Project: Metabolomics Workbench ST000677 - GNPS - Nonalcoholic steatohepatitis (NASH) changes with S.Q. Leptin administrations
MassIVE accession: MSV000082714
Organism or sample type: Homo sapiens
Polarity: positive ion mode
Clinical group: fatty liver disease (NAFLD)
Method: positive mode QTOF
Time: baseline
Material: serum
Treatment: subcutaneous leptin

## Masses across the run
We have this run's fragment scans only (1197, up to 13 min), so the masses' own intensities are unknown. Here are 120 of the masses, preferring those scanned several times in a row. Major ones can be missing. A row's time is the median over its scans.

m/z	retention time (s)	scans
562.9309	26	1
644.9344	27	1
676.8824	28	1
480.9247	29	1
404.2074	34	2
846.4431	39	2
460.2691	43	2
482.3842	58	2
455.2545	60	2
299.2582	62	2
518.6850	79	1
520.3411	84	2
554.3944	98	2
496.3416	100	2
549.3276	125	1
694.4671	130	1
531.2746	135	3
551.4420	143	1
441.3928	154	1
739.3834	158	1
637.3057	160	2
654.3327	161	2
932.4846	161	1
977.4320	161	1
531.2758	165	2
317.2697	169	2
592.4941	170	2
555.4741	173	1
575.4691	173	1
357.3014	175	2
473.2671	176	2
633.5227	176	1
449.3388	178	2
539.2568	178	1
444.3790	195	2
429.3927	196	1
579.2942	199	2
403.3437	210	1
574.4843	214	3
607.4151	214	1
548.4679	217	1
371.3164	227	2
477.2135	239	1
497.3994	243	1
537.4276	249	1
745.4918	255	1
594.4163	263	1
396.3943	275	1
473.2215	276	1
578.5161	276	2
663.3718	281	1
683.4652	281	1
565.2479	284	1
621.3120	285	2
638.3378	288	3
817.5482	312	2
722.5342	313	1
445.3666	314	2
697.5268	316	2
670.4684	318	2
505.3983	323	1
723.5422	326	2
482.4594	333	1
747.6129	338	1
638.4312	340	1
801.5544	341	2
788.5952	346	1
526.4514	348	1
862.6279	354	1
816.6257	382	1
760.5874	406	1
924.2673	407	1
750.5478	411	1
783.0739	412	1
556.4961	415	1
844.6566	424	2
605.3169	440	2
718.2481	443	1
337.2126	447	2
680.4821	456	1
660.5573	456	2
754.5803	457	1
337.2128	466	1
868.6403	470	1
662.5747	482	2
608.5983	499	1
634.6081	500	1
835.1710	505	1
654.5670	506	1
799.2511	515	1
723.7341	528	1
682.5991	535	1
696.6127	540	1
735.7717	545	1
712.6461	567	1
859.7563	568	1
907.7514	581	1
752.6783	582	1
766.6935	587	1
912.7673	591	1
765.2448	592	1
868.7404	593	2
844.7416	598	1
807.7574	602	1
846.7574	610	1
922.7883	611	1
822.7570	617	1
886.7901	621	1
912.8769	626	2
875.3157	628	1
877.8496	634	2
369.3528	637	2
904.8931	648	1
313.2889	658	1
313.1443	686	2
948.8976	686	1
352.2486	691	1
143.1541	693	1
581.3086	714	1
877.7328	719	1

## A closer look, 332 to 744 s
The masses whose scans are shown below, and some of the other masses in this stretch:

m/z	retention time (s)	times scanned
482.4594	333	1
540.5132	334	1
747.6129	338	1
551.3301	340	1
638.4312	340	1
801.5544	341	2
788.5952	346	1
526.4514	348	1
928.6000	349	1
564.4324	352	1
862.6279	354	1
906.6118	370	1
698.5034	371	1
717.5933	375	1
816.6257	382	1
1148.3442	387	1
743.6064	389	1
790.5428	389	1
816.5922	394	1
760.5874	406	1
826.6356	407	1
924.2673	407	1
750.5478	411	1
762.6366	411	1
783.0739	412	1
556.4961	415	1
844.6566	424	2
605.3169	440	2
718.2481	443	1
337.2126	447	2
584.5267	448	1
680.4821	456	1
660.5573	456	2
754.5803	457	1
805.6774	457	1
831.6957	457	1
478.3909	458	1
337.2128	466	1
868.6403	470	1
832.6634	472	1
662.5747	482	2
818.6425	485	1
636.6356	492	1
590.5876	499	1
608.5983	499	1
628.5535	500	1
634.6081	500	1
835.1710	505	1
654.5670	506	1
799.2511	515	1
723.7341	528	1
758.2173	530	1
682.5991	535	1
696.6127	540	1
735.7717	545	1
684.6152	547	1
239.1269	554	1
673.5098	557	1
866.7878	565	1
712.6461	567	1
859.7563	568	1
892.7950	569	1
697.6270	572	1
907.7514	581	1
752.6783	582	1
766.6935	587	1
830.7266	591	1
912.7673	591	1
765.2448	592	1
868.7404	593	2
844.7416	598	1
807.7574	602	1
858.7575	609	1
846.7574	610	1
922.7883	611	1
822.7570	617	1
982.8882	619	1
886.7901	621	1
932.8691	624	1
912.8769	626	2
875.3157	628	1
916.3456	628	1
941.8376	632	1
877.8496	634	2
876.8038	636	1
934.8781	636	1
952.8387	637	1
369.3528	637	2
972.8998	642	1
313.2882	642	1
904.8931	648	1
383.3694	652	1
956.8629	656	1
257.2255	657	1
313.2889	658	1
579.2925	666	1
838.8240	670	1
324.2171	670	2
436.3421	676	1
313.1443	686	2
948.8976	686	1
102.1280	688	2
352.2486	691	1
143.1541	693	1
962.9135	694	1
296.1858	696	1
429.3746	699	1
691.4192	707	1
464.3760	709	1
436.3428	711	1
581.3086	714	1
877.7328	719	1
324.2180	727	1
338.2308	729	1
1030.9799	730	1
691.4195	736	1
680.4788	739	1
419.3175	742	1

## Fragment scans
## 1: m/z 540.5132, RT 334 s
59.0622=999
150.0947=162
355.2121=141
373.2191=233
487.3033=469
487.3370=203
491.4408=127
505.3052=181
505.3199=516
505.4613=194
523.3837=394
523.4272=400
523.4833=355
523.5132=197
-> Mass differences fit NH3 to 523.4833.

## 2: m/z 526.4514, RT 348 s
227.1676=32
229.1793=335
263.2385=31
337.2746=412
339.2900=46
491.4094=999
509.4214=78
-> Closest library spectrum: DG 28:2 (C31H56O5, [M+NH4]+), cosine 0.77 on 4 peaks; too weak to name it. Ranked ion formulas (unconfirmed): C31H60NO5+, score 0.55. The first would be C31H56O5 as [M+NH4]+. Under C31H60NO5+: fragment formulas: 509.4214 C31H57O5+, 491.4094 C31H55O4+, 339.2900 C21H39O3+, 337.2746 C21H37O3+, 229.1793 C13H25O3+.

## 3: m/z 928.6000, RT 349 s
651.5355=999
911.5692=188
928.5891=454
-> A weak lead: PI 40:6, C49H83O13P, [M+NH4]+. Confidence 0.58.
Assigned peaks: 911.5692 = C49H84O13P+; 928.5891 = C49H87NO13P+ (precursor)

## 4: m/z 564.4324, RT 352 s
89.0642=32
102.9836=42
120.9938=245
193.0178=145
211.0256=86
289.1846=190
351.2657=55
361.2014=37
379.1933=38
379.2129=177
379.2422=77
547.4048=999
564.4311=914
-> Tentatively Propanoic acid, 3,3'-sulfonylbis-, didodecyl ester, CCCCCCCCCCCCOC(=O)CCS(=O)(=O)CCC(=O)OCCCCCCCCCCCC or a related isomer (C30H58O6S, [M+NH4]+). Confidence 0.60.
Assigned peaks: 193.0178 = C6H9O5S+; 289.1846 = C15H29O3S+; 379.2129 = C18H35O6S+; 547.4048 = C30H59O6S+; 564.4311 = C30H62NO6S+ (precursor)

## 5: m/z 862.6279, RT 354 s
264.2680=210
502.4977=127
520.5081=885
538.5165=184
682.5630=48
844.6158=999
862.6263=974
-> A weak lead: Hex2Cer 34:1;O2, C46H87NO13, [M+H]+. Confidence 0.67.
Assigned peaks: 264.2680 = C18H34N+; 502.4977 = C34H64NO+; 520.5081 = C34H66NO2+; 538.5165 = C34H68NO3+; 682.5630 = C40H76NO7+; 844.6158 = C46H86NO12+; 862.6263 = C46H88NO13+ (precursor)

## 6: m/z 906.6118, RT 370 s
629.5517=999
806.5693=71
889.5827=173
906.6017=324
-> A weak lead: PI 38:3, C47H85O13P, [M+NH4]+. Confidence 0.50.
Assigned peaks: 629.5517 = C41H73O4+; 806.5693 = C46H81NO8P+; 889.5827 = C47H86O13P+; 906.6017 = C47H89NO13P+ (precursor)

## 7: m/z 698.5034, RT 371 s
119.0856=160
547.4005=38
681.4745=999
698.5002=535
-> Ion formula probably C42H68NO7+. Confidence 0.58.
Assigned peaks: 119.0856 = C9H11+; 681.4745 = C42H65O7+; 698.5002 = C42H68NO7+ (precursor)
Structure candidates for C42H64O7 [M+NH4]+, most likely first: CCCCCCCCCCCCCCCCCC(=O)OCC(O)C1OC(c2ccc(C)c(C)c2)OC2COC(c3ccc(C)c(C)c3)OC21: 0.14; something else: 0.86

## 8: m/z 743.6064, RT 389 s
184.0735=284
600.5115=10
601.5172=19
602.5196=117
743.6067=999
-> Likely the lipid SM 37:2;O2 (C42H83N2O6P, [M+H]+). This scan alone may not settle the call. Confidence 0.89.
Assigned peaks: 184.0735 = C5H15NO4P+; 743.6067 = C42H84N2O6P+ (precursor)

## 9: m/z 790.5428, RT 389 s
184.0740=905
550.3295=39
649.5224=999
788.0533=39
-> Ion formula probably C45H77NO8P+. Confidence 0.83. Likely class: Glycerophospholipids.
Assigned peaks: 184.0740 = C5H15NO4P+; 649.5224 = C43H69O4+

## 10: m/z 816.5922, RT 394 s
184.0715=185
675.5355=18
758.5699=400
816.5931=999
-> Ion formula probably C48H83NO7P+. This scan alone may not settle the call.

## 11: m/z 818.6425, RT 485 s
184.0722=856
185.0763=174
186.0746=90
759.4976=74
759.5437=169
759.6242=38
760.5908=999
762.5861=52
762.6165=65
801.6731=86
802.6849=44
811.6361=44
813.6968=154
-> Ion formula probably C47H90NNaO6P+. This ion alone may not settle the call.

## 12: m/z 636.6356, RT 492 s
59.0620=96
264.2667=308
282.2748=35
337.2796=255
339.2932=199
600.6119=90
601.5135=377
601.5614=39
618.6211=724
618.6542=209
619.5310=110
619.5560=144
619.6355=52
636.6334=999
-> Mass differences fit H2O to 618.6211, 2 H2O to 600.6119.

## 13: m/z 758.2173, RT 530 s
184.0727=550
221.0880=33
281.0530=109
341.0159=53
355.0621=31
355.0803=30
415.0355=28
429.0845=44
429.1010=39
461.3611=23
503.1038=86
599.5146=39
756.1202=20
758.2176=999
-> Likely siloxane background ion. Confidence 0.95.

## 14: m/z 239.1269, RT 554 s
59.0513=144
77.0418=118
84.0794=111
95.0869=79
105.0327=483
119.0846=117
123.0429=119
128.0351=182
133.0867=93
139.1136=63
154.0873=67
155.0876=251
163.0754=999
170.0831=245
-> By mass alone: 133.0867 C6H13O3+.

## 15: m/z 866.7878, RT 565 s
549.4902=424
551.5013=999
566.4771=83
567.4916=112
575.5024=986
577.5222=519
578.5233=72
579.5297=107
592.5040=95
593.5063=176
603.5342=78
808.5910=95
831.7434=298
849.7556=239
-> C53H104NO7+; most likely C53H100O7 as [M+NH4]+. No structure assigned. Confidence 0.95.
Assigned peaks: 549.4902 = C35H65O4+; 551.5013 = C35H67O4+; 566.4771 = C34H64NO5+; 577.5222 = C37H69O4+; 831.7434 = C53H99O6+; 849.7556 = C53H101O7+

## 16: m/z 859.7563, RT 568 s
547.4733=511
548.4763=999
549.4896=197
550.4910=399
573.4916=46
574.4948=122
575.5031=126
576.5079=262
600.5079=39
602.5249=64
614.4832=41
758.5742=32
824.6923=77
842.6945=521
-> Ion formula probably C54H100NO6+. What was isolated is the M+1 isotope of that ion.

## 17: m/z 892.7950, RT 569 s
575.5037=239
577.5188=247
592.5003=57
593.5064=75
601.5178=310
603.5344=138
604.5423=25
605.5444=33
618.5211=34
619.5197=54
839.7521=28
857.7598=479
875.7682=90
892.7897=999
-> Mass differences fit NH3 to 875.7682, H2O + NH3 to 857.7598.

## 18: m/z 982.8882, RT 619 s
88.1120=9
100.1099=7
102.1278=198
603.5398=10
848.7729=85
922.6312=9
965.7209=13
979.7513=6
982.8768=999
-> Ion formula probably C63H116NO6+. Confidence 0.81.
Assigned peaks: 848.7729 = C53H102NO6+; 982.8768 = C63H116NO6+ (precursor)

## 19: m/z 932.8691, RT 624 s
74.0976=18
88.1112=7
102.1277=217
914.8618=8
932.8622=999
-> Ion formula probably C59H114NO6+. Confidence 0.80.

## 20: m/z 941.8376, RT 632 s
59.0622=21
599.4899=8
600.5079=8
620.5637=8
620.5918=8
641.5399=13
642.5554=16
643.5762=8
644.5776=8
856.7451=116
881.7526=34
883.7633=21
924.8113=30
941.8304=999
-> Ion formula probably C59H109N2O6+. This ion alone may not settle the call. Confidence 0.72.
Assigned peaks: 620.5637 = C39H74NO4+; 641.5399 = C41H71NO4+•; 643.5762 = C41H75N2O3+; 856.7451 = C54H98NO6+; 881.7526 = C56H99NO6+•; 883.7633 = C56H101NO6+•; 941.8304 = C59H109N2O6+ (precursor)

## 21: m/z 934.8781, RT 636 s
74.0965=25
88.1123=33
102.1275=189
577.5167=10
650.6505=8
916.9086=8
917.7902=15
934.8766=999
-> Ion formula probably C59H114NO6+. What was isolated is the M+2 isotope of that ion. Confidence 0.50.

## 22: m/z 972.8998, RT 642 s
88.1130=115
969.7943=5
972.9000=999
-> Ion formula probably C62H118NO6+. This scan alone may not settle the call. Confidence 0.77.

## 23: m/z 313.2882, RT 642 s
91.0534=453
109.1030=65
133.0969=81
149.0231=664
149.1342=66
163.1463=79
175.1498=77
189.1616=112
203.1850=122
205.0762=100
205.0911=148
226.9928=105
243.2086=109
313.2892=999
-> Unknown.

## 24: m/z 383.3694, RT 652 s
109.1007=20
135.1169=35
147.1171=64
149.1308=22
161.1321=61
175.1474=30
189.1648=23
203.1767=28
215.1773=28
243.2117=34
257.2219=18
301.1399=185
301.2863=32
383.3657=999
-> By mass alone: 161.1321 C12H17+, 147.1171 C11H15+, 135.1169 C10H15+, 109.1007 C8H13+.

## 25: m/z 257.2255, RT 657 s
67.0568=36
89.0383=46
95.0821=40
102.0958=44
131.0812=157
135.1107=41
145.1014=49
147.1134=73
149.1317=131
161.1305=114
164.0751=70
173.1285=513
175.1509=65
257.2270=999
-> Ion formula probably C19H29+. This scan alone may not settle the call.

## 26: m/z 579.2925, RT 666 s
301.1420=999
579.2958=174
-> Ion formula probably C32H44NaO8+. Confidence 0.82.

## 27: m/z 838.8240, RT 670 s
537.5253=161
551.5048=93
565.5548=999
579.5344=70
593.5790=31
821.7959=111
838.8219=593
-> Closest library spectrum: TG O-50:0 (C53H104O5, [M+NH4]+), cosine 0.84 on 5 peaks; too weak to name it. Mass differences fit NH3 to 821.7959.

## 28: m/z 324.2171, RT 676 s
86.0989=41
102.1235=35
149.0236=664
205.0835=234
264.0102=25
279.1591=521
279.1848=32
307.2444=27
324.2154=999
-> Ion formula probably C18H30NO4+. This spectrum alone may not be enough to confirm it. Confidence 0.68.
Assigned peaks: 149.0236 = C8H5O3+; 279.1591 = C16H23O4+; 324.2154 = C18H30NO4+ (precursor)
Structure candidates for C18H26O4 [M+NH4]+, most likely first: Dipentyl phthalate, CCCCCOC(=O)c1ccccc1C(=O)OCCCCC: 0.24; something else: 0.76

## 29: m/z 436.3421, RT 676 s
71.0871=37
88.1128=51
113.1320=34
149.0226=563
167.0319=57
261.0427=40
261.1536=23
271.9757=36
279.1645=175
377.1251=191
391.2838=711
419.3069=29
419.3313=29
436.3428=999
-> Mass differences fit C2H7N to 391.2838. By mass alone: 88.1128 C5H14N+.

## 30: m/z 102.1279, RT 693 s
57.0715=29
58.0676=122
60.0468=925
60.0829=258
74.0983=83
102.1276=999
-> Ion formula probably C6H16N+. Much of the strong signal is not assigned to this ion.

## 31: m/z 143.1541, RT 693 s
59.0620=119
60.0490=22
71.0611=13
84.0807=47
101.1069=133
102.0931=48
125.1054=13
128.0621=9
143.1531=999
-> C8H19N2+; most likely C8H18N2 as [M+H]+. No structure assigned.

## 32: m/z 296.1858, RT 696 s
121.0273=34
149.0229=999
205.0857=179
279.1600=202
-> Likely Dibutyl phthalate, CCCCOC(=O)c1ccccc1C(=O)OCCCC or a close isomer (C16H22O4, [M+NH4]+). Confidence 0.90.
Assigned peaks: 149.0229 = C8H5O3+; 279.1600 = C16H23O4+
Structure candidates for C16H22O4 [M+NH4]+, most likely first: Dibutyl phthalate, CCCCOC(=O)c1ccccc1C(=O)OCCCC: 0.45; Diisobutyl phthalate, CC(C)COC(=O)c1ccccc1C(=O)OCC(C)C: 0.03; something else: 0.52

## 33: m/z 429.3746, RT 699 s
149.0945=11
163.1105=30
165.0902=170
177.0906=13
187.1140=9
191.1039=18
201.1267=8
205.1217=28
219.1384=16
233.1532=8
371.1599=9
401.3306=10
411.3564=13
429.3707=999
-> Ion formula C29H49O2+; adduct and structure open. This scan alone may not settle the call. Confidence 0.97.
Assigned peaks: 165.0902 = C10H13O2+; 177.0906 = C11H13O2+; 201.1267 = C14H17O+; 205.1217 = C13H17O2+; 219.1384 = C14H19O2+; 233.1532 = C15H21O2+; 429.3707 = C29H49O2+ (precursor)

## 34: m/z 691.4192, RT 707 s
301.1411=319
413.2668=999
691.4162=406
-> Ion formula probably C40H60NaO8+. Confidence 0.68.
Assigned peaks: 301.1411 = C16H22NaO4+; 691.4162 = C40H60NaO8+ (precursor)

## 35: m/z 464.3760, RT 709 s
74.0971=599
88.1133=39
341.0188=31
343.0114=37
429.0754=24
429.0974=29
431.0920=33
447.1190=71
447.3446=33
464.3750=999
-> Ion formula probably C28H50NO4+. This scan alone may not settle the call. Confidence 0.73.
Assigned peaks: 74.0971 = C4H12N+; 447.3446 = C28H47O4+; 464.3750 = C28H50NO4+ (precursor)

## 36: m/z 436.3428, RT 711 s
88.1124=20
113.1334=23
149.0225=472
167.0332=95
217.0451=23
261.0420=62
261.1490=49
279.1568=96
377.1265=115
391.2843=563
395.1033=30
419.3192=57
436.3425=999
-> Ion formula probably C26H46NO4+. This ion alone may not settle the call. Confidence 0.51.
Assigned peaks: 113.1334 = C8H17+; 149.0225 = C8H5O3+; 167.0332 = C8H7O4+; 391.2843 = C24H39O4+; 436.3425 = C26H46NO4+ (precursor)

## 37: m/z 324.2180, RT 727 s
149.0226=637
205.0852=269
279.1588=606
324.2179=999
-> Ion formula probably C18H30NO4+. This spectrum alone may not be enough to confirm it. Confidence 0.82.
Assigned peaks: 149.0226 = C8H5O3+; 279.1588 = C16H23O4+; 324.2179 = C18H30NO4+ (precursor)
Structure candidates for C18H26O4 [M+NH4]+, most likely first: Dipentyl phthalate, CCCCCOC(=O)c1ccccc1C(=O)OCCCCC: 0.28; something else: 0.72

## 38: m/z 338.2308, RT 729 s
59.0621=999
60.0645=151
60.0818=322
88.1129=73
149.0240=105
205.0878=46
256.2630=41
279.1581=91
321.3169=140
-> By mass alone: 88.1129 C5H14N+, 60.0818 C3H10N+.

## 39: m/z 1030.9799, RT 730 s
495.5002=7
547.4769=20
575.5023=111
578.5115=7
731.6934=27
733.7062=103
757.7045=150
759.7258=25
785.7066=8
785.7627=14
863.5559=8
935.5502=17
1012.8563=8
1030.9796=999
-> Ion formula probably C66H128NO6+.
Assigned peaks: 575.5023 = C37H67O4+; 578.5115 = C36H68NO4+; 731.6934 = C48H91O4+; 733.7062 = C48H93O4+; 757.7045 = C50H93O4+; 759.7258 = C50H95O4+; 1030.9796 = C66H128NO6+ (precursor)

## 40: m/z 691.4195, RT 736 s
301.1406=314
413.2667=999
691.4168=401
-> Ion formula probably C40H60NaO8+. Confidence 0.61.
Assigned peaks: 301.1406 = C16H22NaO4+; 691.4168 = C40H60NaO8+ (precursor)

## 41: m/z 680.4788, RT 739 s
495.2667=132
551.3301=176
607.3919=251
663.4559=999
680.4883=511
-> Ranked ion formulas (unconfirmed): C42H67NO4P+, score 0.13.

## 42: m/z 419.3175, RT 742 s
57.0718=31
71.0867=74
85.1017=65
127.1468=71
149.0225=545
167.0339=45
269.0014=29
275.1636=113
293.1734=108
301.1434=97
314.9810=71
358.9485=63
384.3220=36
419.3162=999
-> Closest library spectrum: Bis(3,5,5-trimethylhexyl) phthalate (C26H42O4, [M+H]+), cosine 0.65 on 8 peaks; too weak to name it. Ranked ion formulas (unconfirmed): C26H43O4+, score 0.42. By mass alone: 85.1017 C6H13+.

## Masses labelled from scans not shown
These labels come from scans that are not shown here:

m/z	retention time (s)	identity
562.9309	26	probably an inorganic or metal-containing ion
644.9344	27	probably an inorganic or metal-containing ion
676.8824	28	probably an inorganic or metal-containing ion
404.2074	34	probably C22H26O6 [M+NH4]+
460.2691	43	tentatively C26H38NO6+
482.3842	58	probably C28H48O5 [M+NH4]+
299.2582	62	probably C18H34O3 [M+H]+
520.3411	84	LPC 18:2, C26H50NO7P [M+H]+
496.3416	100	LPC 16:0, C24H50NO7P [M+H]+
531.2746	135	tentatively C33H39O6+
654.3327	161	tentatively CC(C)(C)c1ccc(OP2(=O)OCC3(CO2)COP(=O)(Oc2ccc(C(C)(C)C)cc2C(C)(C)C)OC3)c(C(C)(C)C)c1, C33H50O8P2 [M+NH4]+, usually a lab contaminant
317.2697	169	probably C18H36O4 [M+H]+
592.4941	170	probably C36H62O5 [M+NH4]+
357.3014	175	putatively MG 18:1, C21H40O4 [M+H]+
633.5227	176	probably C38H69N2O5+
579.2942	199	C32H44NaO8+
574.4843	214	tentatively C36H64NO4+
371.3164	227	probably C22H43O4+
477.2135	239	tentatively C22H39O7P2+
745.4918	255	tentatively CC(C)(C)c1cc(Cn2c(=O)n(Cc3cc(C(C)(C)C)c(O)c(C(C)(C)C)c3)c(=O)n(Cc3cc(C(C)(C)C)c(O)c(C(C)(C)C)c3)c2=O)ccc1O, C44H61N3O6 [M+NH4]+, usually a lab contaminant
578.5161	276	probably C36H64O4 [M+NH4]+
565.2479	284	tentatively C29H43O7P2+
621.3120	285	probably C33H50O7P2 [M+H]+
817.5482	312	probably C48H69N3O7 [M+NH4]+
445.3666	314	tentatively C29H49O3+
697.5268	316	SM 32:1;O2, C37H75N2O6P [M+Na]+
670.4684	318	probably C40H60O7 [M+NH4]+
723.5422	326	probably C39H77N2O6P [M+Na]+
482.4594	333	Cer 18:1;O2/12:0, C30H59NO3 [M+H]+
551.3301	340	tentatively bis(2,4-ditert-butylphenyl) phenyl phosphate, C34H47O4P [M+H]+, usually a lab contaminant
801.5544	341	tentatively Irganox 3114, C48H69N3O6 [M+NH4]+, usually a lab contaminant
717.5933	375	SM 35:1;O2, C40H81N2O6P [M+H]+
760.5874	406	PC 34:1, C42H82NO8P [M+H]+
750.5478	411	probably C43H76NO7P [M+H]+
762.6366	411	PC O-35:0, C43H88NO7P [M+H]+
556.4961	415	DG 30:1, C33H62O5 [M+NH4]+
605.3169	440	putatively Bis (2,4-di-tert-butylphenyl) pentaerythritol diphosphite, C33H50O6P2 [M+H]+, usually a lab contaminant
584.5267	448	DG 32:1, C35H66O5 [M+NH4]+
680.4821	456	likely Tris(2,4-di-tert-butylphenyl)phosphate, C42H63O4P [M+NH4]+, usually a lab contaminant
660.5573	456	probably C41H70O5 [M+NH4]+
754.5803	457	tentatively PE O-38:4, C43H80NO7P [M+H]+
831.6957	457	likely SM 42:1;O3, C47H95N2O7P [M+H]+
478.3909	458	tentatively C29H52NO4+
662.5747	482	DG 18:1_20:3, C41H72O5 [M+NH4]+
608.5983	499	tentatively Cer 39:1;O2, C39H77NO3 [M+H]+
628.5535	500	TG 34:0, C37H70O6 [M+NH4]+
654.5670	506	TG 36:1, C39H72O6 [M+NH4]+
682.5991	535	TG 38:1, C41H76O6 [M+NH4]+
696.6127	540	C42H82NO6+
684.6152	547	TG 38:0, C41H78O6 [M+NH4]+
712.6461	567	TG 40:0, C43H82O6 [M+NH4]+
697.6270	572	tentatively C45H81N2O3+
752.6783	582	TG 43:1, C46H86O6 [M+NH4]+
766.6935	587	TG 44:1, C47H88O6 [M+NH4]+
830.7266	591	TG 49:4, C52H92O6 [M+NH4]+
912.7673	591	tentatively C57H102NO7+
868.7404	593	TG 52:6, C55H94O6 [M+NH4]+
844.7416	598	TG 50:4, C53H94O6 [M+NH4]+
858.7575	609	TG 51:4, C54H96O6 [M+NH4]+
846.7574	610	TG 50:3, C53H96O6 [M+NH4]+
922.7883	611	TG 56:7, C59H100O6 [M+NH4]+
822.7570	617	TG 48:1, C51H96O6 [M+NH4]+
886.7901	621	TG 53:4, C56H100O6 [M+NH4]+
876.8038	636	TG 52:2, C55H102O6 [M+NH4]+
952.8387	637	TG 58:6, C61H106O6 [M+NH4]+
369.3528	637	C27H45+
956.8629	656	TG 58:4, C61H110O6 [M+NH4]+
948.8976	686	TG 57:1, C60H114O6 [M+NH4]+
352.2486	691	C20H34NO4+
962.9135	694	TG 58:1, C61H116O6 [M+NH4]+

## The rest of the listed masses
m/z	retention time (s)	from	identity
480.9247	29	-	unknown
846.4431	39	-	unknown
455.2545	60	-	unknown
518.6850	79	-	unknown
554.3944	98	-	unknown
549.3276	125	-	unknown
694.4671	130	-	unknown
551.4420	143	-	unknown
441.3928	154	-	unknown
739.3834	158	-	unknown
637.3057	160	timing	probably [M+H]+ of the molecule that gives 654.3327 (C33H50O8P2), usually a lab contaminant
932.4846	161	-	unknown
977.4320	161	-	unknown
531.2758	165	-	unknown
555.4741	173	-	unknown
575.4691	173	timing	probably [M+H]+ of the molecule that gives 592.4941 (C36H62O5)
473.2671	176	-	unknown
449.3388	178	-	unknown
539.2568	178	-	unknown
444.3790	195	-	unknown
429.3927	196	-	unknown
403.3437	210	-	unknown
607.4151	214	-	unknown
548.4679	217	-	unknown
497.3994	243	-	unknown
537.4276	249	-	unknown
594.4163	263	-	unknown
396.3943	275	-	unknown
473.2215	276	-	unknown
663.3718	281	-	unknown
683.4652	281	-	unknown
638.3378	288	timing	probably [M+NH4]+ of the molecule that gives 621.3120 (C33H50O7P2)
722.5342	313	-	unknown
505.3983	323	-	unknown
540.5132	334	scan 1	unknown
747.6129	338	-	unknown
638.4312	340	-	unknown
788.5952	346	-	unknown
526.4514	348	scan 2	unknown
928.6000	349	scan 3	tentatively PI 40:6, C49H83O13P [M+NH4]+
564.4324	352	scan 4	tentatively Propanoic acid, 3,3'-sulfonylbis-, didodecyl ester or an isomer, C30H58O6S [M+NH4]+, usually a lab contaminant
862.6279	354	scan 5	tentatively Hex2Cer 34:1;O2, C46H87NO13 [M+H]+
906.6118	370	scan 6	tentatively PI 38:3, C47H85O13P [M+NH4]+
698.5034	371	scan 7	tentatively C42H68NO7+
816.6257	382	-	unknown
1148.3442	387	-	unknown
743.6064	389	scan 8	likely SM 37:2;O2, C42H83N2O6P [M+H]+
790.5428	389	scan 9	tentatively C45H77NO8P+
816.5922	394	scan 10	tentatively C48H83NO7P+
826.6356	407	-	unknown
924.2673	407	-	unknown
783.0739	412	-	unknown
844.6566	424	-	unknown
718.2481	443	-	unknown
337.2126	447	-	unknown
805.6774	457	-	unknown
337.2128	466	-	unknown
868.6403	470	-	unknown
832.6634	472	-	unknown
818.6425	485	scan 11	tentatively C47H90NNaO6P+
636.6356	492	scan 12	unknown
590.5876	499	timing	probably [M+H-H2O]+ of the molecule that gives 608.5983 (tentatively Cer 39:1;O2)
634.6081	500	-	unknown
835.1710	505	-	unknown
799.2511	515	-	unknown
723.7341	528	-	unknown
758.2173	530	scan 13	probably a siloxane background ion
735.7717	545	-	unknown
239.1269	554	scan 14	unknown
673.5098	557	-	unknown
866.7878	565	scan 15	probably C53H100O7 [M+NH4]+
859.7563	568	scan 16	perhaps an isotope peak of C54H100NO6+
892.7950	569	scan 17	unknown
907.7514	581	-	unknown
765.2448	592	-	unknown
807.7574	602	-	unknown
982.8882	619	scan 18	tentatively C63H116NO6+
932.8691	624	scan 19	tentatively C59H114NO6+
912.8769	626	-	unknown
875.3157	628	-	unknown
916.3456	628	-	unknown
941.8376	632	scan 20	tentatively C59H109N2O6+
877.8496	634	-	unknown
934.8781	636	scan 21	perhaps an isotope peak of C59H114NO6+
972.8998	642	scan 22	tentatively C62H118NO6+
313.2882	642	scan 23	unknown
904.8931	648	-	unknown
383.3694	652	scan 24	unknown
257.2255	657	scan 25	tentatively C19H29+
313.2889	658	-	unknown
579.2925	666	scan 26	tentatively C32H44NaO8+
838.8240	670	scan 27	unknown
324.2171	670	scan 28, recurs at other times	tentatively C18H30NO4+ (perhaps background, or a peak's tail)
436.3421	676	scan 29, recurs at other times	unknown (perhaps background, or a peak's tail)
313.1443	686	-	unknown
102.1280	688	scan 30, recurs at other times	tentatively C6H16N+ (the spectrum may be mixed) (perhaps background, or a peak's tail)
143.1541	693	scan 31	probably C8H18N2 [M+H]+
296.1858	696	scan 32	likely Dibutyl phthalate or an isomer, C16H22O4 [M+NH4]+, usually a lab contaminant
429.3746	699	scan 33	probably C29H49O2+
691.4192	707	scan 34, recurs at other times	tentatively C40H60NaO8+ (perhaps background, or a peak's tail)
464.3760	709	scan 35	tentatively C28H50NO4+
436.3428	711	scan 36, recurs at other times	tentatively C26H46NO4+ (perhaps background, or a peak's tail)
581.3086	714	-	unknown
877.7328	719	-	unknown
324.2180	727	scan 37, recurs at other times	tentatively C18H30NO4+ (perhaps background, or a peak's tail)
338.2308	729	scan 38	unknown
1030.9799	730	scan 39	tentatively C66H128NO6+
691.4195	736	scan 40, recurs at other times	tentatively C40H60NaO8+ (perhaps background, or a peak's tail)
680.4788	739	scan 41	unknown
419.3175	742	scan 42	unknown

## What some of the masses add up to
- At 161 s, 2 masses probably come from one molecule, tentatively CC(C)(C)c1ccc(OP2(=O)OCC3(CO2)COP(=O)(Oc2ccc(C(C)(C)C)cc2C(C)(C)C)OC3)c(C(C)(C)C)c1 (C33H50O8P2), usually a lab contaminant: 654.3327 [M+NH4]+ and 637.3057 [M+H]+.
- At 170 s, 2 masses probably come from one molecule, C36H62O5: 592.4941 [M+NH4]+ and 575.4691 [M+H]+.
- At 285 s, 2 masses probably come from one molecule, C33H50O7P2: 621.3120 [M+H]+ and 638.3378 [M+NH4]+.
- At 499 s, 2 masses probably come from one molecule, tentatively Cer 39:1;O2 (C39H77NO3): 608.5983 [M+H]+ and 590.5876 [M+H-H2O]+.